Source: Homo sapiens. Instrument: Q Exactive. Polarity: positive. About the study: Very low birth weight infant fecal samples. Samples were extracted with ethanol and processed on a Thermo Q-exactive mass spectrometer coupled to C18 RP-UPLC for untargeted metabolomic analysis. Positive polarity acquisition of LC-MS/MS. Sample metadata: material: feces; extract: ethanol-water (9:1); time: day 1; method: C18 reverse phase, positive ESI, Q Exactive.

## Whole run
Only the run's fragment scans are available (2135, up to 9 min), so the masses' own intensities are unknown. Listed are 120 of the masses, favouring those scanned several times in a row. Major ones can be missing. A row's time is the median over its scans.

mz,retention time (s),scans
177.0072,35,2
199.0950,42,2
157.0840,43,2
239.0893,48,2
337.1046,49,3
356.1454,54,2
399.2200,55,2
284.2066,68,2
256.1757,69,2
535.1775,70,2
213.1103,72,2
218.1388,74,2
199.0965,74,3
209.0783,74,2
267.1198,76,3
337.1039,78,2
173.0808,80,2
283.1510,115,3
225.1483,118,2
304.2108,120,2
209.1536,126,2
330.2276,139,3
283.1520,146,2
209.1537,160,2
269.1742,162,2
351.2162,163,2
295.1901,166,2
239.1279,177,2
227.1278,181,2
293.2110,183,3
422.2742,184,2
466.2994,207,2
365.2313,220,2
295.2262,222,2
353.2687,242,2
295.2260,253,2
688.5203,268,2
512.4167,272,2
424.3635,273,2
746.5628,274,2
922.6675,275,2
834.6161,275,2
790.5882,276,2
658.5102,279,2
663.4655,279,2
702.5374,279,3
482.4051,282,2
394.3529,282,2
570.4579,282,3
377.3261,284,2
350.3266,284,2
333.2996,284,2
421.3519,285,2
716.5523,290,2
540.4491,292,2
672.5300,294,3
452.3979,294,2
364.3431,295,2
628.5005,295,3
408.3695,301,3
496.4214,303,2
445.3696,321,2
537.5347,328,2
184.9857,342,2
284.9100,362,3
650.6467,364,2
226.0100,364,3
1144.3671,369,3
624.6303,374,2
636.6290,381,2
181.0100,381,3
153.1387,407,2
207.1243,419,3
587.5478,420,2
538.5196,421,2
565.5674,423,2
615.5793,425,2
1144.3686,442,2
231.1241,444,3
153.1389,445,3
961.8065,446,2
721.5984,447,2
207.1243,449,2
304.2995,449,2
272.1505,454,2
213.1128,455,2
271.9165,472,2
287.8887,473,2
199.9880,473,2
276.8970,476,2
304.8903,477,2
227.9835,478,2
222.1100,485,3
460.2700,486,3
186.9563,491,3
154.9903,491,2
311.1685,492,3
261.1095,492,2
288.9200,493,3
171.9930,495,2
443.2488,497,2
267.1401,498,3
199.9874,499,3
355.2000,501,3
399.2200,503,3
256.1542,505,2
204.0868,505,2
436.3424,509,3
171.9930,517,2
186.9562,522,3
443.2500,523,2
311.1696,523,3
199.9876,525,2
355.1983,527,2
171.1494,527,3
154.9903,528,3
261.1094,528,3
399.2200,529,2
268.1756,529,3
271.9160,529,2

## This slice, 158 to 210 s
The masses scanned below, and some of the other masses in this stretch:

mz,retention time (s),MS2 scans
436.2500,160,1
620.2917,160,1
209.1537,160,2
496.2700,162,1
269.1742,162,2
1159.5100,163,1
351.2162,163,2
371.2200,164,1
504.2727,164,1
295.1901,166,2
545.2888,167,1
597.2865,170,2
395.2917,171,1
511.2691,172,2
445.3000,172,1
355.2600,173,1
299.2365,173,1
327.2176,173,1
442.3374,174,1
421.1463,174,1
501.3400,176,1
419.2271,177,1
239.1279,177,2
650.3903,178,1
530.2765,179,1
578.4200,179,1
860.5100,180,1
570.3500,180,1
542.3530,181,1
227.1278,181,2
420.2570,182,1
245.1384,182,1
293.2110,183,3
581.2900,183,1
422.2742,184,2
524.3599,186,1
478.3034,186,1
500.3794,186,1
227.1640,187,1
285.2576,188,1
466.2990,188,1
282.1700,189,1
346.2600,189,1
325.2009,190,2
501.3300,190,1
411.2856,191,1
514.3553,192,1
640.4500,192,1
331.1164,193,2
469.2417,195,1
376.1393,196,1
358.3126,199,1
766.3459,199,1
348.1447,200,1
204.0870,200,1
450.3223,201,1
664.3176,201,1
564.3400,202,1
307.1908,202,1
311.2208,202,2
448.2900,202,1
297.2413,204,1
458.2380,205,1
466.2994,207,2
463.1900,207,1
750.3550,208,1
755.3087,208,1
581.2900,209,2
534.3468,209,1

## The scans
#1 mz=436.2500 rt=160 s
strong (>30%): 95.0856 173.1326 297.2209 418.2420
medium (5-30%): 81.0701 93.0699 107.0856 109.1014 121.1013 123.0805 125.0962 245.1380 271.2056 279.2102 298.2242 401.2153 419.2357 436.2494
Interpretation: C24H38NO4S+; most likely C24H37NO4S as [M+H]+. No structure assigned. Class: Steroids and steroid derivatives.
Annotated peaks: 436.2494 = precursor | 418.2420 = C24H36NO3S+ (loss of H2O) | 401.2153 = C24H33O3S+ (loss of H2O + NH3) | 297.2209 = C21H29O+ (loss of C3H9NO3S) | 279.2102 = C21H27+ | 271.2056 = C19H27O+ (loss of C5H11NO3S) | 173.1326 = C13H17+ | 125.0962 = C8H13O+ | 123.0805 = C8H11O+ | 121.1013 = C9H13+ | 109.1014 = C8H13+ | 107.0856 = C8H11+ | 95.0856 = C7H11+ | 93.0699 = C7H9+ | 81.0701 = C6H9+

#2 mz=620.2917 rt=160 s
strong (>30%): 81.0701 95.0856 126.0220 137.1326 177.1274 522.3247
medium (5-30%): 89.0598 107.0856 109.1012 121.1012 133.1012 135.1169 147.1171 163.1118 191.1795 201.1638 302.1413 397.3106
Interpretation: Low-mass fragments fit 147.1171 C11H15+, 137.1326 C10H17+, 135.1169 C10H15+, 133.1012 C10H13+, 121.1012 C9H13+, 109.1012 C8H13+, 107.0856 C8H11+, 95.0856 C7H11+, 89.0598 C4H9O2+, 81.0701 C6H9+. Commonly read as 89.0598 (polyethylene glycol unit), though other structures fit.

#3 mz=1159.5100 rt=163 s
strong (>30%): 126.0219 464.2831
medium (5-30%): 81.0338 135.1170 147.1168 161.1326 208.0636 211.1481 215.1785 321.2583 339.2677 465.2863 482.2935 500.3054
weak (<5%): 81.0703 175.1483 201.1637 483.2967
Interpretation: Low-mass fragments fit 161.1326 C12H17+, 147.1168 C11H15+, 135.1170 C10H15+.

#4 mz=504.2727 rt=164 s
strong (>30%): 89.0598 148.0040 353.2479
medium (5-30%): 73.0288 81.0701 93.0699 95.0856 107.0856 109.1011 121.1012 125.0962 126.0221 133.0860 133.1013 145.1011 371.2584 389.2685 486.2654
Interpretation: Low-mass fragments fit 145.1011 C11H13+, 133.1013 C10H13+, 121.1012 C9H13+, 109.1011 C8H13+, 107.0856 C8H11+, 95.0856 C7H11+, 93.0699 C7H9+, 89.0598 C4H9O2+, 81.0701 C6H9+, 73.0288 C3H5O2+. Commonly read as 89.0598 (polyethylene glycol unit), though other structures fit.

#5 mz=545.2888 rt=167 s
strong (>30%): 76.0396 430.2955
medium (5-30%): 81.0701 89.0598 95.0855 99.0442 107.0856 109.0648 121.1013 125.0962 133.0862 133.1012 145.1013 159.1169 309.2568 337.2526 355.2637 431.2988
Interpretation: C26H45N2O8S+; most likely C26H41NO8S as [M+NH4]+. No structure assigned.
Annotated peaks: 355.2637 = C24H35O2+ | 309.2568 = C23H33+ | 159.1169 = C12H15+ | 145.1013 = C11H13+ | 133.1012 = C10H13+ | 133.0862 = C6H13O3+ | 125.0962 = C8H13O+ | 121.1013 = C9H13+ | 109.0648 = C7H9O+ | 107.0856 = C8H11+ | 99.0442 = C5H7O2+ | 95.0855 = C7H11+ | 89.0598 = C4H9O2+ | 81.0701 = C6H9+ | 76.0396 = C2H6NO2+

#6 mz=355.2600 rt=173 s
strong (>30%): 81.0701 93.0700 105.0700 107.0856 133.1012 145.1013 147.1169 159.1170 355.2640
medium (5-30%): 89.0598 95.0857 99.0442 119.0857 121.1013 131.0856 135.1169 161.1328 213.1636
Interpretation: C24H35O2+; most likely C24H38O4 as [M+H-2H2O]+. No structure assigned. Class: Steroids and steroid derivatives.
Annotated peaks: 355.2640 = precursor | 213.1636 = C16H21+ (loss of C8H14O2) | 161.1328 = C12H17+ (loss of C12H18O2) | 159.1170 = C12H15+ (loss of C12H20O2) | 147.1169 = C11H15+ | 145.1013 = C11H13+ | 135.1169 = C10H15+ | 133.1012 = C10H13+ | 131.0856 = C10H11+ | 121.1013 = C9H13+ | 119.0857 = C9H11+ | 107.0856 = C8H11+ | 105.0700 = C8H9+ | 99.0442 = C5H7O2+ | 95.0857 = C7H11+ | 93.0700 = C7H9+ | 81.0701 = C6H9+
Structure candidates for C24H38O4 [M+H-2H2O]+, most likely first: CC(CCC(=O)O)C1CCC2C3C(O)CC4CCC=CC4(C)C3CC(O)C12C (0.06) | Apocholic acid, CC(CCC(=O)O)C1CCC2=C3CCC4CC(O)CCC4(C)C3CC(O)C21C (0.06) | something else (0.88)

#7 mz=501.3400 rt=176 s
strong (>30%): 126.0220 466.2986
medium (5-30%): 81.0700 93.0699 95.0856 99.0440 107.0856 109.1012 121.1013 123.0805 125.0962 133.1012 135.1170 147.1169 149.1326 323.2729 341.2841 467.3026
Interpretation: Likely Taurolithocholic acid, CC(CCC(=O)NCCS(=O)(=O)O)C1CCC2C3CCC4CC(O)CCC4(C)C3CCC12C or a close isomer (C26H45NO5S, [M+NH4]+).
Annotated peaks: 466.2986 = C26H44NO4S+ (loss of H2O + NH3) | 341.2841 = C24H37O+ | 323.2729 = C24H35+ | 149.1326 = C11H17+ | 147.1169 = C11H15+ | 135.1170 = C10H15+ | 133.1012 = C10H13+ | 126.0220 = C2H8NO3S+ | 125.0962 = C8H13O+ | 123.0805 = C8H11O+ | 121.1013 = C9H13+ | 109.1012 = C8H13+ | 107.0856 = C8H11+ | 99.0440 = C5H7O2+ | 95.0856 = C7H11+ | 93.0699 = C7H9+ | 81.0700 = C6H9+
Structure candidates for C26H45NO5S [M+NH4]+, most likely first: Taurolithocholic acid, CC(CCC(=O)NCCS(=O)(=O)O)C1CCC2C3CCC4CC(O)CCC4(C)C3CCC12C (0.40) | CC(CCC(=O)NCCS(=O)(=O)O)C1CCC2C3CCC4CC(O)CCC4(C)C3CC(C)C12 (0.03) | something else (0.57)

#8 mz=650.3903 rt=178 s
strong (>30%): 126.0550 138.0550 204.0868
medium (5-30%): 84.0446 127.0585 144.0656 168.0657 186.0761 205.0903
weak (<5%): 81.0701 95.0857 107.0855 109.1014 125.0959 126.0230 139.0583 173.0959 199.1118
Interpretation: Ion formula C35H56NO10+; adduct and structure open.
Annotated peaks: 204.0868 = C8H14NO5+ | 186.0761 = C8H12NO4+ | 168.0657 = C8H10NO3+ | 144.0656 = C6H10NO3+ | 138.0550 = C7H8NO2+ | 126.0550 = C6H8NO2+ | 84.0446 = C4H6NO+

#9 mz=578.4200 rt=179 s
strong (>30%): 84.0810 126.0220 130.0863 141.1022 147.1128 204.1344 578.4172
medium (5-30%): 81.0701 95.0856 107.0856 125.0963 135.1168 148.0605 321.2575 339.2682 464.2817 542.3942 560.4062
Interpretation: C32H56N3O6+; most likely C32H55N3O6 as [M+H]+. No structure assigned. Class: Steroids and steroid derivatives.
Annotated peaks: 578.4172 = precursor | 560.4062 = C32H54N3O5+ (loss of H2O) | 542.3942 = C32H52N3O4+ (loss of 2 H2O) | 339.2682 = C24H35O+ | 204.1344 = C8H18N3O3+ | 148.0605 = C5H10NO4+ | 147.1128 = C6H15N2O2+ | 141.1022 = C7H13N2O+ | 135.1168 = C10H15+ | 130.0863 = C6H12NO2+ | 125.0963 = C8H13O+ | 107.0856 = C8H11+ | 95.0856 = C7H11+ | 84.0810 = C5H10N+ | 81.0701 = C6H9+
Structure candidates for C32H55N3O6 [M+H]+, most likely first: CC(CCC(=O)NCC(=O)O)C1CCC2C3C(O)CC4CC(NC(CCCCN)C(=O)O)CCC4(C)C3CCC12C (0.10) | CC(CCC(=O)NCC(=O)O)C1CCC2C3C(O)CC4CC(NCCCCC(N)C(=O)O)CCC4(C)C3CCC12C (0.06) | CC(CCC(=O)NCC(=O)NC(CCCCN)C(=O)O)C1CCC2C3CC(O)C4CC(O)CCC4(C)C3CCC12C (in silico) (0.03) | something else (0.81)

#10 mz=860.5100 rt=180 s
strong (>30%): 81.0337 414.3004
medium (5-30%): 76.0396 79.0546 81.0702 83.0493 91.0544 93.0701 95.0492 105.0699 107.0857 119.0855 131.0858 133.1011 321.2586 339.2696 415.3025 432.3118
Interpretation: Low-mass fragments fit 133.1011 C10H13+, 131.0858 C10H11+, 119.0855 C9H11+, 107.0857 C8H11+, 105.0699 C8H9+, 93.0701 C7H9+, 91.0544 C7H7+, 81.0702 C6H9+, 79.0546 C6H7+, 76.0396 C2H6NO2+.

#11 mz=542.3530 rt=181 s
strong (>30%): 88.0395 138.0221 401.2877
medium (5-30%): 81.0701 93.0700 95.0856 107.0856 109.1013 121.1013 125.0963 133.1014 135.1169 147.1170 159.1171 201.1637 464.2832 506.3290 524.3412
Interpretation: C29H52NO6S+; most likely C29H51NO6S as [M+H]+. No structure assigned. Class: Steroids and steroid derivatives.
Annotated peaks: 524.3412 = C29H50NO5S+ (loss of H2O) | 506.3290 = C29H48NO4S+ (loss of 2 H2O) | 464.2832 = C26H42NO4S+ | 201.1637 = C15H21+ | 159.1171 = C12H15+ | 147.1170 = C11H15+ | 138.0221 = C3H8NO3S+ | 135.1169 = C10H15+ | 133.1014 = C10H13+ | 125.0963 = C8H13O+ | 121.1013 = C9H13+ | 109.1013 = C8H13+ | 107.0856 = C8H11+ | 95.0856 = C7H11+ | 93.0700 = C7H9+ | 88.0395 = C3H6NO2+ | 81.0701 = C6H9+

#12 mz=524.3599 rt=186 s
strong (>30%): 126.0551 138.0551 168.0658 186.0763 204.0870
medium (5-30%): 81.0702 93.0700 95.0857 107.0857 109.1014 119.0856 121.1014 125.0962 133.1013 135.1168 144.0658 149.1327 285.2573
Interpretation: C29H50NO7+; most likely C29H49NO7 as [M+H]+. No structure assigned.
Annotated peaks: 285.2573 = C21H33+ | 204.0870 = C8H14NO5+ | 186.0763 = C8H12NO4+ | 168.0658 = C8H10NO3+ | 149.1327 = C11H17+ | 144.0658 = C6H10NO3+ | 138.0551 = C7H8NO2+ | 135.1168 = C10H15+ | 133.1013 = C10H13+ | 126.0551 = C6H8NO2+ | 125.0962 = C8H13O+ | 121.1014 = C9H13+ | 119.0856 = C9H11+ | 109.1014 = C8H13+ | 107.0857 = C8H11+ | 95.0857 = C7H11+ | 93.0700 = C7H9+ | 81.0702 = C6H9+
Structure candidates for C29H49NO7 [M+H]+, most likely first: CC(=O)NC1C(OC(C)C2CCC3C4CCC5CC(O)CCC5(C)C4CCC23C)OC(CO)C(O)C1O (in silico) (0.08) | CC(=O)NC1C(OC2CCC3(C)C(CCC4C3CCC3(C)C(C(C)O)CCC43)C2)OC(CO)C(O)C1O (in silico) (0.08) | something else (0.84)

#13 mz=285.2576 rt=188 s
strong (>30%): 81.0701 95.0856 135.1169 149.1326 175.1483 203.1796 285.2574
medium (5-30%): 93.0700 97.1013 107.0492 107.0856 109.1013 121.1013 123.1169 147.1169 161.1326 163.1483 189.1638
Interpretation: Ion formula C21H33+; adduct and structure open. Class: Steroids and steroid derivatives.
Annotated peaks: 285.2574 = precursor | 203.1796 = C15H23+ (loss of C6H10) | 189.1638 = C14H21+ (loss of C7H12) | 175.1483 = C13H19+ (loss of C8H14) | 163.1483 = C12H19+ (loss of C9H14) | 161.1326 = C12H17+ (loss of C9H16) | 149.1326 = C11H17+ (loss of C10H16) | 147.1169 = C11H15+ (loss of C10H18) | 135.1169 = C10H15+ (loss of C11H18) | 123.1169 = C9H15+ (loss of C12H18) | 121.1013 = C9H13+ (loss of C12H20) | 109.1013 = C8H13+ (loss of C13H20) | 107.0856 = C8H11+ (loss of C13H22) | 97.1013 = C7H13+ (loss of C14H20) | 95.0856 = C7H11+ (loss of C14H22) | 93.0700 = C7H9+ (loss of C14H24) | 81.0701 = C6H9+
Structure candidates, most likely first: pregnanediol, CC(O)C1CCC2C3CCC4CC(O)CCC4(C)C3CCC12C as [M+H-2H2O]+ (0.46) | 5alpha-pregnene-3beta-ol, C=CC1CCC2C3CCC4CC(O)CCC4(C)C3CCC12C as [M+H-H2O]+ (0.04) | something else (0.50)

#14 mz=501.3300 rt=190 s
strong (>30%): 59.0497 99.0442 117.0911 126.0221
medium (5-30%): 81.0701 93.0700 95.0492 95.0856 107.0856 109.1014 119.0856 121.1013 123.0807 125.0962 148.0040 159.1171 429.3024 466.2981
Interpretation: Low-mass fragments fit 159.1171 C12H15+, 121.1013 C9H13+, 119.0856 C9H11+, 109.1014 C8H13+, 107.0856 C8H11+, 95.0856 C7H11+, 93.0700 C7H9+, 81.0701 C6H9+, 59.0497 C3H7O+.

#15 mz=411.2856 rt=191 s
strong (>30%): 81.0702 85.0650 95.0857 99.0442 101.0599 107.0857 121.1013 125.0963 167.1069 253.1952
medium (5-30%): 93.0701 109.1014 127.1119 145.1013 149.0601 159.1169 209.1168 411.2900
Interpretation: Ion C22H39N2O5+; neutral C22H38N2O5, RDBE 5; structure open.
Annotated peaks: 411.2900 = precursor | 253.1952 = C19H25+ | 209.1168 = C12H17O3+ | 167.1069 = C10H15O2+ | 159.1169 = C12H15+ | 149.0601 = C9H9O2+ | 145.1013 = C11H13+ | 127.1119 = C8H15O+ | 125.0963 = C8H13O+ | 121.1013 = C9H13+ | 109.1014 = C8H13+ | 107.0857 = C8H11+ | 101.0599 = C5H9O2+ | 99.0442 = C5H7O2+ | 95.0857 = C7H11+ | 93.0701 = C7H9+ | 85.0650 = C5H9O+ | 81.0702 = C6H9+

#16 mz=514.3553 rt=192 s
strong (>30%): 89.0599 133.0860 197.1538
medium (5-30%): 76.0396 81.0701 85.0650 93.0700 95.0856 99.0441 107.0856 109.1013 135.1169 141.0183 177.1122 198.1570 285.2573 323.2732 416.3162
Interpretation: Ion formula C24H52NO10+; adduct and structure open.
Annotated peaks: 197.1538 = C12H21O2+ | 177.1122 = C8H17O4+ | 141.0183 = C6H5O4+ | 135.1169 = C10H15+ | 133.0860 = C6H13O3+ | 109.1013 = C8H13+ | 107.0856 = C8H11+ | 99.0441 = C5H7O2+ | 95.0856 = C7H11+ | 93.0700 = C7H9+ | 89.0599 = C4H9O2+ | 85.0650 = C5H9O+ | 81.0701 = C6H9+

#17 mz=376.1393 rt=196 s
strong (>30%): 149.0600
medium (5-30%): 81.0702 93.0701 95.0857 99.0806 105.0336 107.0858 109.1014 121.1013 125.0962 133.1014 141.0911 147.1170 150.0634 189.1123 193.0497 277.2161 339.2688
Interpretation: C19H22NO7+; most likely C19H18O7 as [M+NH4]+. No structure assigned.
Annotated peaks: 193.0497 = C10H9O4+ (loss of C9H13NO3) | 189.1123 = C9H17O4+ (loss of C10H5NO3) | 149.0600 = C9H9O2+ | 147.1170 = C11H15+ | 141.0911 = C8H13O2+ | 133.1014 = C10H13+ | 125.0962 = C8H13O+ | 121.1013 = C9H13+ | 109.1014 = C8H13+ | 107.0858 = C8H11+ | 105.0336 = C7H5O+ | 99.0806 = C6H11O+ | 95.0857 = C7H11+ | 93.0701 = C7H9+ | 81.0702 = C6H9+

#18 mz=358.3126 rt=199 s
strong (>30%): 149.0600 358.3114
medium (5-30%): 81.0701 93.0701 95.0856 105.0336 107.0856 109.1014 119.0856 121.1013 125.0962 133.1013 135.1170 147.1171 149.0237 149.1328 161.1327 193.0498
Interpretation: Low-mass fragments fit 161.1327 C12H17+, 149.1328 C11H17+, 147.1171 C11H15+, 135.1170 C10H15+, 133.1013 C10H13+, 121.1013 C9H13+, 119.0856 C9H11+, 109.1014 C8H13+, 107.0856 C8H11+, 95.0856 C7H11+, 93.0701 C7H9+, 81.0701 C6H9+.

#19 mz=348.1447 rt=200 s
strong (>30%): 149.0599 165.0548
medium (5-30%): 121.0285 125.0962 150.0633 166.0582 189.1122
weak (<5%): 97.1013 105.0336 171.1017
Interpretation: C18H22NO6+; most likely C18H18O6 as [M+NH4]+. No structure assigned.
Annotated peaks: 189.1122 = C9H17O4+ (loss of C9H5NO2) | 165.0548 = C9H9O3+ (loss of C9H13NO3) | 149.0599 = C9H9O2+ (loss of C9H13NO4) | 125.0962 = C8H13O+ | 121.0285 = C7H5O2+ | 105.0336 = C7H5O+ | 97.1013 = C7H13+
Structure candidates for C18H18O6 [M+NH4]+, most likely first: O=C(OCCOCCOC(=O)c1ccc(O)cc1)c1ccccc1 (in silico) (0.12) | O=C(OCCOCCOC(=O)c1ccccc1O)c1ccccc1 (in silico) (0.04) | O=C(OCCOCCOC(=O)c1cccc(O)c1)c1ccccc1 (in silico) (0.04) | something else (0.80)

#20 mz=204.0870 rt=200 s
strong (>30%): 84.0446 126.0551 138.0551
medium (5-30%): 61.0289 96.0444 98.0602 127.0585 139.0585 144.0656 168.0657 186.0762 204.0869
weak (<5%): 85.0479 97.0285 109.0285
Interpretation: Ion formula C8H14NO5+; adduct and structure open. Class: Organooxygen compounds.
Annotated peaks: 204.0869 = precursor | 186.0762 = C8H12NO4+ (loss of H2O) | 168.0657 = C8H10NO3+ (loss of 2 H2O) | 144.0656 = C6H10NO3+ (loss of C2H4O2) | 138.0551 = C7H8NO2+ | 126.0551 = C6H8NO2+ (loss of C2H6O3) | 98.0602 = C5H8NO+ (loss of C3H6O4) | 96.0444 = C5H6NO+ (loss of C3H8O4) | 84.0446 = C4H6NO+ (loss of C4H8O4) | 61.0289 = C2H5O2+ (loss of C6H9NO3)

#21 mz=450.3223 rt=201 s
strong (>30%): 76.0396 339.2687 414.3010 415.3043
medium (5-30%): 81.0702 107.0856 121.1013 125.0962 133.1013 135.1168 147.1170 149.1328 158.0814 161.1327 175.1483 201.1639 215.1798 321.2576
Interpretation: [M+H]+ of C26H43NO5: Glycoursodeoxycholic acid, CC(CCC(=O)NCC(=O)O)C1CCC2C3C(O)CC4CC(O)CCC4(C)C3CCC12C, or an isomer much like it. Class: Steroids and steroid derivatives.
Annotated peaks: 414.3010 = C26H40NO3+ (loss of 2 H2O) | 339.2687 = C24H35O+ | 321.2576 = C24H33+ | 215.1798 = C16H23+ | 201.1639 = C15H21+ | 175.1483 = C13H19+ | 161.1327 = C12H17+ | 158.0814 = C7H12NO3+ | 149.1328 = C11H17+ | 147.1170 = C11H15+ | 135.1168 = C10H15+ | 133.1013 = C10H13+ | 125.0962 = C8H13O+ | 121.1013 = C9H13+ | 107.0856 = C8H11+ | 81.0702 = C6H9+ | 76.0396 = C2H6NO2+
Structure candidates for C26H43NO5 [M+H]+, most likely first: Glycoursodeoxycholic acid, CC(CCC(=O)NCC(=O)O)C1CCC2C3C(O)CC4CC(O)CCC4(C)C3CCC12C (0.40) | glycodeoxycholic acid, CC(CCC(=O)NCC(=O)O)C1CCC2C3CCC4CC(O)CCC4(C)C3CC(O)C12C (0.06) | Glycohyodeoxycholic acid, CC(CCC(=O)NCC(=O)O)C1CCC2C3CC(O)C4CC(O)CCC4(C)C3CCC12C (0.05) | something else (0.49)

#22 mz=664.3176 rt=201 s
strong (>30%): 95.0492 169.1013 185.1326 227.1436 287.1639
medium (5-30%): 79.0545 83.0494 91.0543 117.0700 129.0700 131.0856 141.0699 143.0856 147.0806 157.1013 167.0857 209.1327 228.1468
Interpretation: C30H50NO15+; most likely C30H46O15 as [M+NH4]+. No structure assigned.
Annotated peaks: 287.1639 = C18H23O3+ | 227.1436 = C16H19O+ | 209.1327 = C16H17+ | 185.1326 = C14H17+ | 169.1013 = C13H13+ | 167.0857 = C13H11+ | 157.1013 = C12H13+ | 147.0806 = C10H11O+ | 143.0856 = C11H11+ | 141.0699 = C11H9+ | 131.0856 = C10H11+ | 129.0700 = C10H9+ | 117.0700 = C9H9+ | 95.0492 = C6H7O+ | 91.0543 = C7H7+ | 83.0494 = C5H7O+ | 79.0545 = C6H7+

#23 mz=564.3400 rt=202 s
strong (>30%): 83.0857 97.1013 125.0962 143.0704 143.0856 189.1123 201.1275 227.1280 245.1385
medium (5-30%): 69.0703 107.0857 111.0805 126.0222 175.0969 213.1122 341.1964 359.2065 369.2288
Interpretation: C27H50NO11+; most likely C27H46O11 as [M+NH4]+. No structure assigned.
Annotated peaks: 369.2288 = C20H33O6+ (loss of C7H17NO5) | 359.2065 = C18H31O7+ | 341.1964 = C18H29O6+ | 245.1385 = C12H21O5+ | 227.1280 = C12H19O4+ | 213.1122 = C11H17O4+ | 201.1275 = C14H17O+ | 189.1123 = C9H17O4+ | 175.0969 = C8H15O4+ | 143.0856 = C11H11+ | 143.0704 = C7H11O3+ | 125.0962 = C8H13O+ | 111.0805 = C7H11O+ | 107.0857 = C8H11+ | 97.1013 = C7H13+ | 83.0857 = C6H11+ | 69.0703 = C5H9+

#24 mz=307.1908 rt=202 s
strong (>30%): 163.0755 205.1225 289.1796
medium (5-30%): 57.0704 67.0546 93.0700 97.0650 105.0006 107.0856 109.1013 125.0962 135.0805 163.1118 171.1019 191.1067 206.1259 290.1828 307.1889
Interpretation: Ion formula C18H27O4+; adduct and structure open.
Annotated peaks: 307.1889 = precursor | 289.1796 = C18H25O3+ (loss of H2O) | 205.1225 = C13H17O2+ (loss of C5H10O2) | 191.1067 = C12H15O2+ (loss of C6H12O2) | 171.1019 = C9H15O3+ (loss of C9H12O) | 163.1118 = C11H15O+ (loss of C7H12O3) | 163.0755 = C10H11O2+ (loss of C8H16O2) | 135.0805 = C9H11O+ (loss of C9H16O3) | 125.0962 = C8H13O+ (loss of C10H14O3) | 109.1013 = C8H13+ (loss of C10H14O4) | 107.0856 = C8H11+ | 97.0650 = C6H9O+ | 93.0700 = C7H9+ | 67.0546 = C5H7+ | 57.0704 = C4H9+

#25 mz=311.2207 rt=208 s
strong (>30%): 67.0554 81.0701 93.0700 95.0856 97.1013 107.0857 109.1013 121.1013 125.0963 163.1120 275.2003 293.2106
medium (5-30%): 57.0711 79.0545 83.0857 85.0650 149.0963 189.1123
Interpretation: Ion formula C18H31O4+; adduct and structure open. Class: Fatty Acyls.
Annotated peaks: 293.2106 = C18H29O3+ (loss of H2O) | 275.2003 = C18H27O2+ (loss of 2 H2O) | 189.1123 = C9H17O4+ (loss of C9H14) | 163.1120 = C11H15O+ (loss of C7H16O3) | 149.0963 = C10H13O+ (loss of C8H18O3) | 125.0963 = C8H13O+ (loss of C10H18O3) | 121.1013 = C9H13+ (loss of C9H18O4) | 109.1013 = C8H13+ | 107.0857 = C8H11+ | 97.1013 = C7H13+ | 95.0856 = C7H11+ | 93.0700 = C7H9+ | 85.0650 = C5H9O+ | 83.0857 = C6H11+ | 81.0701 = C6H9+ | 79.0545 = C6H7+

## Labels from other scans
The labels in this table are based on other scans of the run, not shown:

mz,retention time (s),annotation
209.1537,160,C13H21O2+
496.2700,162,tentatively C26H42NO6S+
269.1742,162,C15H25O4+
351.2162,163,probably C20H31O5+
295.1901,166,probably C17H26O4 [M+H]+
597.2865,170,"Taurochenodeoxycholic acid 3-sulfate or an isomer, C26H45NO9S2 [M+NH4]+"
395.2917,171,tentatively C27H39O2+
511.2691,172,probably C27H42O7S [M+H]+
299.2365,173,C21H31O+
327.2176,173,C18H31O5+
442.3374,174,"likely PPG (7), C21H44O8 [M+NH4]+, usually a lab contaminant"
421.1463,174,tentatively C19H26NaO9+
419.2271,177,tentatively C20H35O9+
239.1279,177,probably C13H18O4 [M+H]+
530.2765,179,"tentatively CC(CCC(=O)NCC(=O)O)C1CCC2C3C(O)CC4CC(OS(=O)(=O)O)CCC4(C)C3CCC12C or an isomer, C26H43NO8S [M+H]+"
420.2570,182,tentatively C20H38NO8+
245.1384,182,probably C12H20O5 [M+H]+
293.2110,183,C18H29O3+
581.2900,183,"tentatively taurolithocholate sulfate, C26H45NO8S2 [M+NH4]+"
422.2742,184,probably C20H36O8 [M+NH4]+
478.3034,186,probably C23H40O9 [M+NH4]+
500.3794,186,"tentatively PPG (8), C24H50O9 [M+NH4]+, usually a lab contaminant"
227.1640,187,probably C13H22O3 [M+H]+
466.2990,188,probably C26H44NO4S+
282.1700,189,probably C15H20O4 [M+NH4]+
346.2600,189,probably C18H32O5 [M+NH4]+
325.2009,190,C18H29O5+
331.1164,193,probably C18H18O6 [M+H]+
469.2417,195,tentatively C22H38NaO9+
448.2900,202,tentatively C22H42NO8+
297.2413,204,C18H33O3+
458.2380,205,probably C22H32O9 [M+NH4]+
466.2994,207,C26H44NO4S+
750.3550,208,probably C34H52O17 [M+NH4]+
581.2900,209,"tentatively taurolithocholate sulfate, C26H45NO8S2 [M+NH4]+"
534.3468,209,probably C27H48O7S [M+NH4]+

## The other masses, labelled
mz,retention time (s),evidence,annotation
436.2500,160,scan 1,probably C24H37NO4S [M+H]+
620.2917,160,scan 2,unlabelled
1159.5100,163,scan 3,unlabelled
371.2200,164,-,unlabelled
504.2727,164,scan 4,unlabelled
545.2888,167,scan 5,probably C26H41NO8S [M+NH4]+
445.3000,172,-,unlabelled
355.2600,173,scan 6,probably C24H38O4 [M+H-2H2O]+
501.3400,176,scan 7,"likely Taurolithocholic acid or an isomer, C26H45NO5S [M+NH4]+"
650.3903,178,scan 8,C35H56NO10+
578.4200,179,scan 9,probably C32H55N3O6 [M+H]+
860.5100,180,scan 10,unlabelled
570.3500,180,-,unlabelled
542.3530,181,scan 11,probably C29H51NO6S [M+H]+
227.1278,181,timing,probably [M+H-H2O]+ of the molecule that gives 245.1384 (C12H20O5)
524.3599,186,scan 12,probably C29H49NO7 [M+H]+
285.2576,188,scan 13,C21H33+
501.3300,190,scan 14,unlabelled
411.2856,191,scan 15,C22H39N2O5+
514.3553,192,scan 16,C24H52NO10+
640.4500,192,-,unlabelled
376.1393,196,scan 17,probably C19H18O7 [M+NH4]+
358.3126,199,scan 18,unlabelled
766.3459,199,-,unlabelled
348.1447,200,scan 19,probably C18H18O6 [M+NH4]+
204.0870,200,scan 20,C8H14NO5+
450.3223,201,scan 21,"Glycoursodeoxycholic acid or an isomer, C26H43NO5 [M+H]+"
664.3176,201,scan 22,probably C30H46O15 [M+NH4]+
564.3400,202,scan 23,probably C27H46O11 [M+NH4]+
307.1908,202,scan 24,C18H27O4+
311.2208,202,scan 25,C18H31O4+
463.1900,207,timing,probably [M+Na]+ of the molecule that gives 458.2380 (C22H32O9)
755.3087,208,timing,probably [M+Na]+ of the molecule that gives 750.3550 (C34H52O17)

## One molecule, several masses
- At 182 s, 2 masses probably come from one molecule, C12H20O5: 245.1384 [M+H]+ and 227.1278 [M+H-H2O]+.
- At 205 s, 2 masses probably come from one molecule, C22H32O9: 458.2380 [M+NH4]+ and 463.1900 [M+Na]+.
- At 208 s, 2 masses probably come from one molecule, C34H52O17: 750.3550 [M+NH4]+ and 755.3087 [M+Na]+.